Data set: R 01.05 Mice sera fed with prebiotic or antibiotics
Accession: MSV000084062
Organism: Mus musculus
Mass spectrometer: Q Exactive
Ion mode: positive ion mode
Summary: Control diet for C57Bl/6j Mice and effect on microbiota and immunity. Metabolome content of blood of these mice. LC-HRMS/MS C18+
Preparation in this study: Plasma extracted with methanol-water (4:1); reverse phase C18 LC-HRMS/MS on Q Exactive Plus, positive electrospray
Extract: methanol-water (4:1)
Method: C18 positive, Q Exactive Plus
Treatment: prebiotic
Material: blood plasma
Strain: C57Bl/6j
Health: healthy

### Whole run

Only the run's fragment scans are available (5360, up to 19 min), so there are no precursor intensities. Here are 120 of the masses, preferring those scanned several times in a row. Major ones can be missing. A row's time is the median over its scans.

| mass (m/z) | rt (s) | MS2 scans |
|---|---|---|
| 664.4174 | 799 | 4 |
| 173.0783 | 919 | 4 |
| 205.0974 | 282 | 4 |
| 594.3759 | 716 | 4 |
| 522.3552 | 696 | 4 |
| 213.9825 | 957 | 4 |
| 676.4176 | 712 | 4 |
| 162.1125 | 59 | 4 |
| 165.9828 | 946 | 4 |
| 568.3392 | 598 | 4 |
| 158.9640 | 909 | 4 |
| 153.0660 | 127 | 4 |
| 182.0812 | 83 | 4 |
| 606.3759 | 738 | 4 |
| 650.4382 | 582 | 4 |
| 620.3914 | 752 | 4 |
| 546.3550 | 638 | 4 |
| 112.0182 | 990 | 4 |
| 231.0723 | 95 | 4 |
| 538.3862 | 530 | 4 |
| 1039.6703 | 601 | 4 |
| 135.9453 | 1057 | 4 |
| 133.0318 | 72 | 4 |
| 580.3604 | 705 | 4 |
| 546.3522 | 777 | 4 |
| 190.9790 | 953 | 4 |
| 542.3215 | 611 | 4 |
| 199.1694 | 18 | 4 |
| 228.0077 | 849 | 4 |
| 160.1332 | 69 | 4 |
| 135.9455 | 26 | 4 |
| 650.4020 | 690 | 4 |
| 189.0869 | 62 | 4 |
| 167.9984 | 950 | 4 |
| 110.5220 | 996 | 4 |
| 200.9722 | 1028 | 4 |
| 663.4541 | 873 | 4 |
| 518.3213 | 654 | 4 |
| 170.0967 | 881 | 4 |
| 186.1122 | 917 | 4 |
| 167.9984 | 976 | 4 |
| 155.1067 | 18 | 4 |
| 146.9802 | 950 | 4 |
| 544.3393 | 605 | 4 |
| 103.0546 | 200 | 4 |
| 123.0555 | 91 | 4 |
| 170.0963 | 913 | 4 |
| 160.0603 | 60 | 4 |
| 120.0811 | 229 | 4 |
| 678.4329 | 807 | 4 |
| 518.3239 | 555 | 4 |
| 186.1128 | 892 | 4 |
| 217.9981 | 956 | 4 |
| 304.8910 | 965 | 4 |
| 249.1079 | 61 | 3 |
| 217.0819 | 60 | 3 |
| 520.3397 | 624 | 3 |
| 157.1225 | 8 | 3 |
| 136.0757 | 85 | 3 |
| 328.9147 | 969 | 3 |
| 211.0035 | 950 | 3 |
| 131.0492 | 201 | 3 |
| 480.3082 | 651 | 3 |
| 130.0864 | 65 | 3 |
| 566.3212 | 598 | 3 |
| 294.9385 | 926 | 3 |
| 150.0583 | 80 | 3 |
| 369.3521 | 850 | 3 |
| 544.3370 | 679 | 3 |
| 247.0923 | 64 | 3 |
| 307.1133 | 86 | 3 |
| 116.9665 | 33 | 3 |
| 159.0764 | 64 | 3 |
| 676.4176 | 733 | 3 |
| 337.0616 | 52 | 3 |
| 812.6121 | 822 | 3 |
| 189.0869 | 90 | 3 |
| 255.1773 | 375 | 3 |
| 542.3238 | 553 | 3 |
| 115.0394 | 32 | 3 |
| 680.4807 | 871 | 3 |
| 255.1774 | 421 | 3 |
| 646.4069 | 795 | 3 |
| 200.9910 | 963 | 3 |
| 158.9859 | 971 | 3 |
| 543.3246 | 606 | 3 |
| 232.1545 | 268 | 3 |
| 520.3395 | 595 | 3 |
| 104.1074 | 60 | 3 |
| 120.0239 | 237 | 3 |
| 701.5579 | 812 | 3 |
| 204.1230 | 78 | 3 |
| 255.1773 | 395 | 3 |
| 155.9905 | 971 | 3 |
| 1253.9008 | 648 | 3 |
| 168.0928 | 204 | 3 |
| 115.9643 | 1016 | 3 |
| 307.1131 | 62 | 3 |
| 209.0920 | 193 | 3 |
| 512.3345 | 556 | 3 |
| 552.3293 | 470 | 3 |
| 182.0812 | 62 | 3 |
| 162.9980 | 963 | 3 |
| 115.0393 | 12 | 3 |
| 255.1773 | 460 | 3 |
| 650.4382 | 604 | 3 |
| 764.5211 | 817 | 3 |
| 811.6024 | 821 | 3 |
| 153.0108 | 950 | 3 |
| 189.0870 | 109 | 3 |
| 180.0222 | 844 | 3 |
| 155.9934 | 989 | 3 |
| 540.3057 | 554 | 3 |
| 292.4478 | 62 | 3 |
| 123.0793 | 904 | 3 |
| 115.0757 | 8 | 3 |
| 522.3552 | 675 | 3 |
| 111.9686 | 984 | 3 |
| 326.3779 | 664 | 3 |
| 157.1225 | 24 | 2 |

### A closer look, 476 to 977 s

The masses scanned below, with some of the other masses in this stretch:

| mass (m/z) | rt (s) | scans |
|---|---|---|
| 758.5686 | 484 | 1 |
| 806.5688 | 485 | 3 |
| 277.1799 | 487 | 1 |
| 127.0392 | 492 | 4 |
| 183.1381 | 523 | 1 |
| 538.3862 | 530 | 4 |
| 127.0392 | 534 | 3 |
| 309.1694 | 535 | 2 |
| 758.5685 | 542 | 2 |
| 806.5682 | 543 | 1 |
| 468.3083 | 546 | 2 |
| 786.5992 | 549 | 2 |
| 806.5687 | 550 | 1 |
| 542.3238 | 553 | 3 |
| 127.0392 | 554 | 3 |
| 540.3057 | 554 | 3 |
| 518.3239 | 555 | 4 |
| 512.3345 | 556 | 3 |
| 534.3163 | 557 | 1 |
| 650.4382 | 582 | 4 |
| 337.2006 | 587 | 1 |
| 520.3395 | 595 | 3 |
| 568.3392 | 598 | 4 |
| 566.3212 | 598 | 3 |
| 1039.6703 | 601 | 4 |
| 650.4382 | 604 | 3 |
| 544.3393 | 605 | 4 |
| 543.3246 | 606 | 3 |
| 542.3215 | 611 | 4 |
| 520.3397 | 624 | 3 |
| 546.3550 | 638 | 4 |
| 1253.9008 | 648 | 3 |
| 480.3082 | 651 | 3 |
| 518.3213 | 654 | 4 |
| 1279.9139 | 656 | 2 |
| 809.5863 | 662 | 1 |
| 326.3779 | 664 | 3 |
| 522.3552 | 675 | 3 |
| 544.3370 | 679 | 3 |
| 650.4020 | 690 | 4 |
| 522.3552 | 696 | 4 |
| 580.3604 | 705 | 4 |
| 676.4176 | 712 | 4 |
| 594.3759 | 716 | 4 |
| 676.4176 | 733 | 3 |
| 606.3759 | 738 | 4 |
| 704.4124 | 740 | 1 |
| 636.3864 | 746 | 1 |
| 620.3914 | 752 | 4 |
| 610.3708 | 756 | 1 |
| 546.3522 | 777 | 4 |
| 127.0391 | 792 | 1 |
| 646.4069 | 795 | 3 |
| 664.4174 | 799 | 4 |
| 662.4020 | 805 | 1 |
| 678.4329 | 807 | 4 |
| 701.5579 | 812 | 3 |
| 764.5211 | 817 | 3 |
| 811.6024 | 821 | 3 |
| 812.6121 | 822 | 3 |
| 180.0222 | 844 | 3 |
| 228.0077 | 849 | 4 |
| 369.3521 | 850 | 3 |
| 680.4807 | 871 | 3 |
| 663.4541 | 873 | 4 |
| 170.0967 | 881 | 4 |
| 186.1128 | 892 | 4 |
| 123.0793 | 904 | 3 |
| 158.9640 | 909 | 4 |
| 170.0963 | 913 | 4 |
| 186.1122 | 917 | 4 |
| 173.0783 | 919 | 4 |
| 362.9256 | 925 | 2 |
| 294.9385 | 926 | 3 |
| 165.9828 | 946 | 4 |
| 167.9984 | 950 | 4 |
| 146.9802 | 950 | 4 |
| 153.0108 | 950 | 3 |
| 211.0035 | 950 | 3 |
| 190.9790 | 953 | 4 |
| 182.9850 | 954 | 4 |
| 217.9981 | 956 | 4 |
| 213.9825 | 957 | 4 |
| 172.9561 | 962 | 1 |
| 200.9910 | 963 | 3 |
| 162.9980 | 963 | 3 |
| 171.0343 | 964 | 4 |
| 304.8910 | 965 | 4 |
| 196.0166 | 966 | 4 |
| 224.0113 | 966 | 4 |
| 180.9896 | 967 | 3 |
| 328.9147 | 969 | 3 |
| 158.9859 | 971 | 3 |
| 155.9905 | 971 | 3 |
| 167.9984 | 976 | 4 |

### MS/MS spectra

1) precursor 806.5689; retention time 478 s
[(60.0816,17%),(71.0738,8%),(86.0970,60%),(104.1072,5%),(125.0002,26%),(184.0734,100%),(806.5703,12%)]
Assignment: Lipid: PC 38:6 (C46H80NO8P, [M+H]+). Sum composition; the individual chains are not resolved.
Fragment ions: 60.0816: C3H10N+ | 86.0970: C5H12N+ | 104.1072: C5H14NO+ | 125.0002: C2H6O4P+ | 184.0734: C5H15NO4P+ | 806.5703: precursor

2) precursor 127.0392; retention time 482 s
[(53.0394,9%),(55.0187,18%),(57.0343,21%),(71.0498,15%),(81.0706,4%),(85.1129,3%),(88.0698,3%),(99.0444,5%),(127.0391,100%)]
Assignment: Composition C6H7O3+; not identified further. Likely class: Pyrans.
Fragment ions: 53.0394: C4H5+ (loss of C2H2O3) | 55.0187: C3H3O+ (loss of C3H4O2) | 57.0343: C3H5O+ (loss of C3H2O2) | 71.0498: C4H7O+ (loss of C2O2) | 99.0444: C5H7O2+ (loss of CO) | 127.0391: precursor

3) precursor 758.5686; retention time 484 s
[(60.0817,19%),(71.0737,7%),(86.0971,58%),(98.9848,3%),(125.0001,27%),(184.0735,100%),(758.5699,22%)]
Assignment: Fragments are those of a phosphatidylcholine. Mass fits PC 34:2, C42H80NO8P, as [M+H]+.
Fragment ions: 60.0817: C3H10N+ | 86.0971: C5H12N+ | 125.0001: C2H6O4P+ | 184.0735: C5H15NO4P+ | 758.5699: precursor

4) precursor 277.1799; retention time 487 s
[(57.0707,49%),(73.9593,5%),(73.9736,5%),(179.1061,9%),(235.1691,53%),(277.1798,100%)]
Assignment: Composition C17H25O3+; not identified further.

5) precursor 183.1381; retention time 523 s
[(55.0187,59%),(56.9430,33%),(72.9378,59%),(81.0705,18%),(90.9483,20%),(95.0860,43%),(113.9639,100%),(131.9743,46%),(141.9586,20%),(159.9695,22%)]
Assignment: Best ion formula, uncertain: C11H19O2+. The call may need more than this one scan. Much of the strong signal is not assigned to this ion.

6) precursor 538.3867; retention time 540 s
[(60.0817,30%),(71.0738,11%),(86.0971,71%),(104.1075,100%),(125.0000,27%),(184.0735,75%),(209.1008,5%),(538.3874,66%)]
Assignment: lysophosphatidylcholine; LPC 19:0; C27H56NO7P; [M+H]+. Branching and the place of the chain on the backbone are not determined.
Fragment ions: 60.0817: C3H10N+ | 86.0971: C5H12N+ | 104.1075: C5H14NO+ | 125.0000: C2H6O4P+ | 184.0735: C5H15NO4P+ | 538.3874: precursor

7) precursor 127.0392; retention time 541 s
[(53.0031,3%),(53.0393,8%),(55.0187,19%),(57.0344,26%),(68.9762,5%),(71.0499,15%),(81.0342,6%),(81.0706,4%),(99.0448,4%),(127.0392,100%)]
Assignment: Composition C6H7O3+; not identified further.
Fragment ions: 53.0031: C3HO+ (loss of C3H6O2) | 53.0393: C4H5+ (loss of C2H2O3) | 55.0187: C3H3O+ (loss of C3H4O2) | 57.0344: C3H5O+ (loss of C3H2O2) | 71.0499: C4H7O+ (loss of C2O2) | 81.0342: C5H5O+ (loss of CH2O2) | 99.0448: C5H7O2+ (loss of CO) | 127.0392: precursor

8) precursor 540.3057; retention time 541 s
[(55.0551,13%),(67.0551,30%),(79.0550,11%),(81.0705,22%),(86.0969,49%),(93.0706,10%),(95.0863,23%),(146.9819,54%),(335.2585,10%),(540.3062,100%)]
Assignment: Composition C26H48NNaO7P+; not identified further. This ion alone may not settle the call.
Fragment ions: 55.0551: C4H7+ | 67.0551: C5H7+ | 79.0550: C6H7+ | 81.0705: C6H9+ | 86.0969: C5H12N+ | 93.0706: C7H9+ | 95.0863: C7H11+ | 146.9819: C2H5NaO4P+ | 335.2585: C21H35O3+ | 540.3062: precursor

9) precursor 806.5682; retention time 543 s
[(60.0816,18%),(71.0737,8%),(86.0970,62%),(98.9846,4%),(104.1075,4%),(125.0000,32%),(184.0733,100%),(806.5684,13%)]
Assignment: [M+H]+ of PC 38:6, C46H80NO8P.
Fragment ions: 60.0816: C3H10N+ | 86.0970: C5H12N+ | 104.1075: C5H14NO+ | 125.0000: C2H6O4P+ | 184.0733: C5H15NO4P+ | 806.5684: precursor

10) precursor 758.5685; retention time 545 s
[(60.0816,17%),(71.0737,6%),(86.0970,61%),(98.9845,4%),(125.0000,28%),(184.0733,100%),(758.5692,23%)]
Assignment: Level 3: PC 34:2 | C42H80NO8P | [M+H]+. Sum composition; the individual chains are not resolved.
Fragment ions: 60.0816: C3H10N+ | 86.0970: C5H12N+ | 125.0000: C2H6O4P+ | 184.0733: C5H15NO4P+ | 758.5692: precursor

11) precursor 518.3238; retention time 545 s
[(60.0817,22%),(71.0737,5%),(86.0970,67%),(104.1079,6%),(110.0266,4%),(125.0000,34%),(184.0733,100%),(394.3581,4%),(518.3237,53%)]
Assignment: Level 3: LPC 18:3 | C26H48NO7P | [M+H]+.
Fragment ions: 60.0817: C3H10N+ | 86.0970: C5H12N+ | 104.1079: C5H14NO+ | 125.0000: C2H6O4P+ | 184.0733: C5H15NO4P+ | 518.3237: precursor

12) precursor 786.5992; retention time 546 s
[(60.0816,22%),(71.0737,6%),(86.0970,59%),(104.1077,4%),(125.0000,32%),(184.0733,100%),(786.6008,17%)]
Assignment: Level 3: PC 36:2 | C44H84NO8P | [M+H]+. Sum composition; the individual chains are not resolved.
Fragment ions: 60.0816: C3H10N+ | 86.0970: C5H12N+ | 125.0000: C2H6O4P+ | 184.0733: C5H15NO4P+ | 786.6008: precursor

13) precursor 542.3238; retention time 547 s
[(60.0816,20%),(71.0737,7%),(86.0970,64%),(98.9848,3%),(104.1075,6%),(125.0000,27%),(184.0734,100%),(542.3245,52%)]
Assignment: lysophosphatidylcholine; LPC 20:5; C28H48NO7P; [M+H]+. Double-bond position and branching are not determined.
Fragment ions: 60.0816: C3H10N+ | 86.0970: C5H12N+ | 104.1075: C5H14NO+ | 125.0000: C2H6O4P+ | 184.0734: C5H15NO4P+ | 542.3245: precursor

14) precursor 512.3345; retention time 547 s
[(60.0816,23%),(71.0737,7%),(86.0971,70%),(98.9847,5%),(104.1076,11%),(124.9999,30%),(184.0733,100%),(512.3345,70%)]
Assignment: Composition C24H51NO8P+; not identified further. Likely class: Glycerophospholipids.
Fragment ions: 60.0816: C3H10N+ | 86.0971: C5H12N+ | 98.9847: H4O4P+ | 104.1076: C5H14NO+ | 124.9999: C2H6O4P+ | 184.0733: C5H15NO4P+ | 512.3345: precursor

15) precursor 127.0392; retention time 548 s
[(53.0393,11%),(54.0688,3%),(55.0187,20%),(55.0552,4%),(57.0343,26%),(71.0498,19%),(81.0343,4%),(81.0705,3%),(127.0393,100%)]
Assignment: Composition C6H7O3+; not identified further. Likely class: Pyrans.
Fragment ions: 53.0393: C4H5+ (loss of C2H2O3) | 55.0187: C3H3O+ (loss of C3H4O2) | 55.0552: C4H7+ (loss of C2O3) | 57.0343: C3H5O+ (loss of C3H2O2) | 71.0498: C4H7O+ (loss of C2O2) | 81.0343: C5H5O+ (loss of CH2O2) | 127.0393: precursor

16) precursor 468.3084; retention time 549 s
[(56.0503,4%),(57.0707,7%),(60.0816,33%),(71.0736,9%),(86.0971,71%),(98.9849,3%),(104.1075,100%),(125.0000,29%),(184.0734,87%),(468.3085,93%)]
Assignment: lysophosphatidylcholine; LPC 14:0; C22H46NO7P; [M+H]+. The spectrum gives chain length, not branching or attachment site.
Fragment ions: 56.0503: C3H6N+ | 57.0707: C4H9+ | 60.0816: C3H10N+ | 86.0971: C5H12N+ | 104.1075: C5H14NO+ | 125.0000: C2H6O4P+ | 184.0734: C5H15NO4P+ | 468.3085: precursor

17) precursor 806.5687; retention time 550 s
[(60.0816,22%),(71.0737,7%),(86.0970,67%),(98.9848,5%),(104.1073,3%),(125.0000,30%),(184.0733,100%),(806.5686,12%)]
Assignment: Fragments are those of a phosphatidylcholine. Mass fits PC 38:6, C46H80NO8P, as [M+H]+. Only the total of carbons and double bonds is known.
Fragment ions: 60.0816: C3H10N+ | 86.0970: C5H12N+ | 98.9848: H4O4P+ | 125.0000: C2H6O4P+ | 184.0733: C5H15NO4P+ | 806.5686: precursor

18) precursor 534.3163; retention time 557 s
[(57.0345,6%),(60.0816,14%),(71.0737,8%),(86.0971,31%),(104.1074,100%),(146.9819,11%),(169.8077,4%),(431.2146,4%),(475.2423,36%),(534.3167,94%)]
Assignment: A weak lead: LPC 16:0;O, C24H50NO8P, [M+Na]+.
Fragment ions: 57.0345: C3H5O+ | 60.0816: C3H10N+ | 86.0971: C5H12N+ | 104.1074: C5H14NO+ | 146.9819: C2H5NaO4P+ | 534.3167: precursor

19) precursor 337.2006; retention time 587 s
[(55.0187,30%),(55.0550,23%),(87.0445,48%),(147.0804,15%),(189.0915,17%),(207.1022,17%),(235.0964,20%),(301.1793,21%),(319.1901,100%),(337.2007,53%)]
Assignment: Composition C19H29O5+; not identified further.
Fragment ions: 55.0187: C3H3O+ | 55.0550: C4H7+ | 87.0445: C4H7O2+ | 147.0804: C10H11O+ (loss of C9H18O4) | 189.0915: C12H13O2+ (loss of C7H16O3) | 207.1022: C12H15O3+ (loss of C7H14O2) | 337.2007: precursor

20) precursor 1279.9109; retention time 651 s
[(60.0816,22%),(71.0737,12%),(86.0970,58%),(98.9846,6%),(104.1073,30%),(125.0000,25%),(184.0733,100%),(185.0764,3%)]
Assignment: Low-mass fragments fit 104.1073 C5H14NO+, 86.0970 C5H12N+, 60.0816 C3H10N+. Commonly read as 104.1073 (choline), though other structures fit. No confident formula. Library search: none.

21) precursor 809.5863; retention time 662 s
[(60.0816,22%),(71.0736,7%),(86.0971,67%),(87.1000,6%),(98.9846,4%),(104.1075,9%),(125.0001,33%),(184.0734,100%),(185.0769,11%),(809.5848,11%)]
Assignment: Low-mass fragments fit 104.1075 C5H14NO+, 86.0971 C5H12N+, 60.0816 C3H10N+. No confident formula. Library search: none.

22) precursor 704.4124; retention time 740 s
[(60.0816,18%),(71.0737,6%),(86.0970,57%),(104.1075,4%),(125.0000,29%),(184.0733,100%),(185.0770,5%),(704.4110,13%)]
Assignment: Best ion formula, uncertain: C35H63NO11P+.
Fragment ions: 60.0816: C3H10N+ | 86.0970: C5H12N+ | 125.0000: C2H6O4P+ | 184.0733: C5H15NO4P+ | 704.4110: precursor

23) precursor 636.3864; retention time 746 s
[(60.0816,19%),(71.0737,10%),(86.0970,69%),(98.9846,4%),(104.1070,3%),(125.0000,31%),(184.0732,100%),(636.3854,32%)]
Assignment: Best ion formula, uncertain: C31H59NO10P+.
Fragment ions: 60.0816: C3H10N+ | 86.0970: C5H12N+ | 125.0000: C2H6O4P+ | 184.0732: C5H15NO4P+ | 636.3854: precursor

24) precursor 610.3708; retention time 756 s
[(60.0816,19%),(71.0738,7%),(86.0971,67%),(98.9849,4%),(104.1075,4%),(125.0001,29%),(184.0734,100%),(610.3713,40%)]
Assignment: A weak lead: PC 21:1;O2, C29H56NO10P, [M+H]+.
Fragment ions: 60.0816: C3H10N+ | 86.0971: C5H12N+ | 98.9849: H4O4P+ | 104.1075: C5H14NO+ | 125.0001: C2H6O4P+ | 184.0734: C5H15NO4P+ | 610.3713: precursor

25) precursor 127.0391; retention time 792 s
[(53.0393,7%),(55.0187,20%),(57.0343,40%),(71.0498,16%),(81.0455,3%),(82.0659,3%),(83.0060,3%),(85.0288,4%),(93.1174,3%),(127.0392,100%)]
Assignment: Best ion formula, uncertain: C6H7O3+.
Fragment ions: 53.0393: C4H5+ (loss of C2H2O3) | 55.0187: C3H3O+ (loss of C3H4O2) | 57.0343: C3H5O+ (loss of C3H2O2) | 71.0498: C4H7O+ (loss of C2O2) | 85.0288: C4H5O2+ (loss of C2H2O) | 127.0392: precursor

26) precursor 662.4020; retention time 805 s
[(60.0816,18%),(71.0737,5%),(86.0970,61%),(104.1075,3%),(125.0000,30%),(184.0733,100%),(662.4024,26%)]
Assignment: Best ion formula, uncertain: C33H61NO10P+.
Fragment ions: 60.0816: C3H10N+ | 86.0970: C5H12N+ | 125.0000: C2H6O4P+ | 184.0733: C5H15NO4P+ | 662.4024: precursor

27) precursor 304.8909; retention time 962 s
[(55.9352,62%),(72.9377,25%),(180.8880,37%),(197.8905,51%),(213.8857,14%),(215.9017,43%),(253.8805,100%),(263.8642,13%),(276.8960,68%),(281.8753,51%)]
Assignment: Reads as inorganic or metal-containing ion.

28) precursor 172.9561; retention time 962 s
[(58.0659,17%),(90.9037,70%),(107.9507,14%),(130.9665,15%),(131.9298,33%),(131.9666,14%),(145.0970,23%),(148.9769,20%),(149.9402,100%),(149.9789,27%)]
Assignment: Reads as inorganic or metal-containing ion.

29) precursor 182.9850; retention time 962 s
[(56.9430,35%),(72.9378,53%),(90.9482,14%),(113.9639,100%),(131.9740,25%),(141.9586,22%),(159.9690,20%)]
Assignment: Reads as inorganic or metal-containing ion.

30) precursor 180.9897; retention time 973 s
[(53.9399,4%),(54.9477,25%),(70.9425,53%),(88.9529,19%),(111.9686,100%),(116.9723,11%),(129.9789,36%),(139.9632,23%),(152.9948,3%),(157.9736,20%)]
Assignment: Reads as inorganic or metal-containing ion.

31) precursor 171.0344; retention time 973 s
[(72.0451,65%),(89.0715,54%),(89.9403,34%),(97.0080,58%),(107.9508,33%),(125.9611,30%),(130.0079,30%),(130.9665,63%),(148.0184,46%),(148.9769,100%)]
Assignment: No confident formula. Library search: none.

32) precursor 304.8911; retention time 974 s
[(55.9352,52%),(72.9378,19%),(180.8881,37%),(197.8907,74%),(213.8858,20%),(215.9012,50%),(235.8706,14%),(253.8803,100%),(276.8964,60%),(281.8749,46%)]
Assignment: Reads as inorganic or metal-containing ion.

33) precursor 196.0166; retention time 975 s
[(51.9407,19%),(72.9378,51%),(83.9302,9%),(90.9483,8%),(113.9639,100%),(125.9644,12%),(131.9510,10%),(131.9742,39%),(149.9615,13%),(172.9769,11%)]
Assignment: Reads as inorganic or metal-containing ion.

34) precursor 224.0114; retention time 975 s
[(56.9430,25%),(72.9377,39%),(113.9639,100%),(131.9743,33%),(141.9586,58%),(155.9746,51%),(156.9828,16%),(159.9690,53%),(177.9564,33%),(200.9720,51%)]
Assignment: Reads as inorganic or metal-containing ion.

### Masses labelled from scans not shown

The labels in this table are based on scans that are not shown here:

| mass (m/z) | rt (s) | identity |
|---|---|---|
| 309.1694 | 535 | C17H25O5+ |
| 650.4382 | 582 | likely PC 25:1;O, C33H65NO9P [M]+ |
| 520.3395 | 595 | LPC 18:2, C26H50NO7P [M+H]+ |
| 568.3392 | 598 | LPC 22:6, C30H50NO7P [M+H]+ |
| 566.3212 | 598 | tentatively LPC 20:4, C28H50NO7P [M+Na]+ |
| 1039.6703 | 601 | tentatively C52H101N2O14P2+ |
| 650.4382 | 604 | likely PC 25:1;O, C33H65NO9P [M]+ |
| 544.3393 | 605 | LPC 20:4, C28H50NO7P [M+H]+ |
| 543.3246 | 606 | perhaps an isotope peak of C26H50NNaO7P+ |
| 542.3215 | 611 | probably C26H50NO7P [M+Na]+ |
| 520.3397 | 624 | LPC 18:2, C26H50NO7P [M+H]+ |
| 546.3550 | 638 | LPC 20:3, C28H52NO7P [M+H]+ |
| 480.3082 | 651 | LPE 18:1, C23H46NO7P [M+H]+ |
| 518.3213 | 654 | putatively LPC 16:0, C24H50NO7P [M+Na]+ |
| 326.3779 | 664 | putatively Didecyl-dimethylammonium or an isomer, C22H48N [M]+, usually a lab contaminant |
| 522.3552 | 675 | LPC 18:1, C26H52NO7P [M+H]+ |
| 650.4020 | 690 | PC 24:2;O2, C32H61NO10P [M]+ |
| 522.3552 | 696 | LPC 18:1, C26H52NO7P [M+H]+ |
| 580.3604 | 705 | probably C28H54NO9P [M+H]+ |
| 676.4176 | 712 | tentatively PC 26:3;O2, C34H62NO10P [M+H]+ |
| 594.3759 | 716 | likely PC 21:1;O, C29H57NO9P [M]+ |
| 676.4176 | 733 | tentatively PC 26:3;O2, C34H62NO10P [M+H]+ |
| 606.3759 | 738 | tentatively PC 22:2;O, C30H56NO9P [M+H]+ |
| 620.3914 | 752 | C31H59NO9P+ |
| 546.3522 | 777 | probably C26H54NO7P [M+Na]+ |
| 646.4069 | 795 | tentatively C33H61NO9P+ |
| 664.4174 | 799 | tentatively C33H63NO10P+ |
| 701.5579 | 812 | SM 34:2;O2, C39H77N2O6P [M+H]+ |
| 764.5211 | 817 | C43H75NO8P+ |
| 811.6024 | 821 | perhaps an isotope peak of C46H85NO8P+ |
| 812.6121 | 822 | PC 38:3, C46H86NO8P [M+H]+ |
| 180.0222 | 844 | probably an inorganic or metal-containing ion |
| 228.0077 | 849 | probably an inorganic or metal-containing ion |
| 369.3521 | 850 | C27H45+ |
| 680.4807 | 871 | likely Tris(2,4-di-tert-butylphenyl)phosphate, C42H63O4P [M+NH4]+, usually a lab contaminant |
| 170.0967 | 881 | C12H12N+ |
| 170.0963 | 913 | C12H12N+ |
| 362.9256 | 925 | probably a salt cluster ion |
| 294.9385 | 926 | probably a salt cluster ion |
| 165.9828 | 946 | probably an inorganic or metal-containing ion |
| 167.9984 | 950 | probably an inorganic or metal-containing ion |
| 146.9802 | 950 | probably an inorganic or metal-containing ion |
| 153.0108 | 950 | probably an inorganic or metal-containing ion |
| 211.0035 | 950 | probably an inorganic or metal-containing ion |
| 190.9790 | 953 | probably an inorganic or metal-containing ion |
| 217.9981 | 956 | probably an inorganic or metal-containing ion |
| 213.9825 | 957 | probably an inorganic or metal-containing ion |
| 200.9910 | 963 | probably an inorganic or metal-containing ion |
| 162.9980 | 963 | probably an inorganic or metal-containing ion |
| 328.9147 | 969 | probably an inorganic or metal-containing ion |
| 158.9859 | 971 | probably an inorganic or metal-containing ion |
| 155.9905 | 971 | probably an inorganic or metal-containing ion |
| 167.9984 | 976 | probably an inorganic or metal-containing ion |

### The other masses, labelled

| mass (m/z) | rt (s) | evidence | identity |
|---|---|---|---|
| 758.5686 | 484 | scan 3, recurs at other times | PC 34:2, C42H80NO8P [M+H]+ (perhaps background, or a peak's tail) |
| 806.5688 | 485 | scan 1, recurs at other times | PC 38:6, C46H80NO8P [M+H]+ (perhaps background, or a peak's tail) |
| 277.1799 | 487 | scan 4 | probably C17H25O3+ |
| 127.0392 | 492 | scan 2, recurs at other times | C6H7O3+ (perhaps background, or a peak's tail) |
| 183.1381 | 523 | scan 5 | tentatively C11H19O2+ (the spectrum may be mixed) |
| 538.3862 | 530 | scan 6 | LPC 19:0, C27H56NO7P [M+H]+ |
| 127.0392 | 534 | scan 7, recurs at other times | C6H7O3+ (perhaps background, or a peak's tail) |
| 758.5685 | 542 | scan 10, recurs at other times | PC 34:2, C42H80NO8P [M+H]+ (perhaps background, or a peak's tail) |
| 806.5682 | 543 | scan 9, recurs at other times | PC 38:6, C46H80NO8P [M+H]+ (perhaps background, or a peak's tail) |
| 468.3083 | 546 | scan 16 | LPC 14:0, C22H46NO7P [M+H]+ |
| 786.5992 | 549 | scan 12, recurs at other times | PC 36:2, C44H84NO8P [M+H]+ (perhaps background, or a peak's tail) |
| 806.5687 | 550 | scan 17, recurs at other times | PC 38:6, C46H80NO8P [M+H]+ (perhaps background, or a peak's tail) |
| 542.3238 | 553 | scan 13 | LPC 20:5, C28H48NO7P [M+H]+ |
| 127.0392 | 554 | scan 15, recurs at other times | C6H7O3+ (perhaps background, or a peak's tail) |
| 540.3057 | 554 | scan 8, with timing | probably [M+Na]+ of the molecule that gives 518.3239 (LPC 18:3) |
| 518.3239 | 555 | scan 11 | LPC 18:3, C26H48NO7P [M+H]+ |
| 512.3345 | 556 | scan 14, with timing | probably [M+H]+ of the molecule that gives 534.3163 (tentatively LPC 16:0;O) |
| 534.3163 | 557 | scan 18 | tentatively LPC 16:0;O, C24H50NO8P [M+Na]+ |
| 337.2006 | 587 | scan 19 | C19H29O5+ |
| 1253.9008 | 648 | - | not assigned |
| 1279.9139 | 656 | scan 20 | not assigned |
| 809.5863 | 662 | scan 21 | not assigned |
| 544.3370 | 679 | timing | probably [M+Na]+ of the molecule that gives 522.3552 (LPC 18:1) |
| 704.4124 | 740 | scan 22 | tentatively C35H63NO11P+ |
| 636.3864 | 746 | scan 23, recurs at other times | tentatively C31H59NO10P+ (perhaps background, or a peak's tail) |
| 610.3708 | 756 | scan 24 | tentatively PC 21:1;O2, C29H56NO10P [M+H]+ |
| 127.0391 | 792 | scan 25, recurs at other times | tentatively C6H7O3+ (perhaps background, or a peak's tail) |
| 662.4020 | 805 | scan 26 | tentatively C33H61NO10P+ |
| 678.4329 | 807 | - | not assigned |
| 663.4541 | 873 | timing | probably [M+H]+ of the molecule that gives 680.4807 (likely Tris(2,4-di-tert-butylphenyl)phosphate), usually a lab contaminant |
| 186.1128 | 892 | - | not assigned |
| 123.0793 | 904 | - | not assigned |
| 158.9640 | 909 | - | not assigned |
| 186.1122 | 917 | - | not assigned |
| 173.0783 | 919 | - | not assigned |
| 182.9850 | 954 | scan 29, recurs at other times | probably an inorganic or metal-containing ion (perhaps background, or a peak's tail) |
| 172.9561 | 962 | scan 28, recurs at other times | probably an inorganic or metal-containing ion (perhaps background, or a peak's tail) |
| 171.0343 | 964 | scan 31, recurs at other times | not assigned (perhaps background, or a peak's tail) |
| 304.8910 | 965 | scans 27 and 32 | probably an inorganic or metal-containing ion |
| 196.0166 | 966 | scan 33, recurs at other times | probably an inorganic or metal-containing ion (perhaps background, or a peak's tail) |
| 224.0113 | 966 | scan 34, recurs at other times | probably an inorganic or metal-containing ion (perhaps background, or a peak's tail) |
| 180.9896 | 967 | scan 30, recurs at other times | probably an inorganic or metal-containing ion (perhaps background, or a peak's tail) |

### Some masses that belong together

- At 555 s, 2 masses probably come from one molecule, LPC 18:3 (C26H48NO7P): 518.3239 [M+H]+ and 540.3057 [M+Na]+.
- At 557 s, 2 masses probably come from one molecule, tentatively LPC 16:0;O (C24H50NO8P): 534.3163 [M+Na]+ and 512.3345 [M+H]+.
- At 675 s, 2 masses probably come from one molecule, LPC 18:1 (C26H52NO7P): 522.3552 [M+H]+ and 544.3370 [M+Na]+.
- At 871 s, 2 masses probably come from one molecule, likely Tris(2,4-di-tert-butylphenyl)phosphate (C42H63O4P), usually a lab contaminant: 680.4807 [M+NH4]+ and 663.4541 [M+H]+.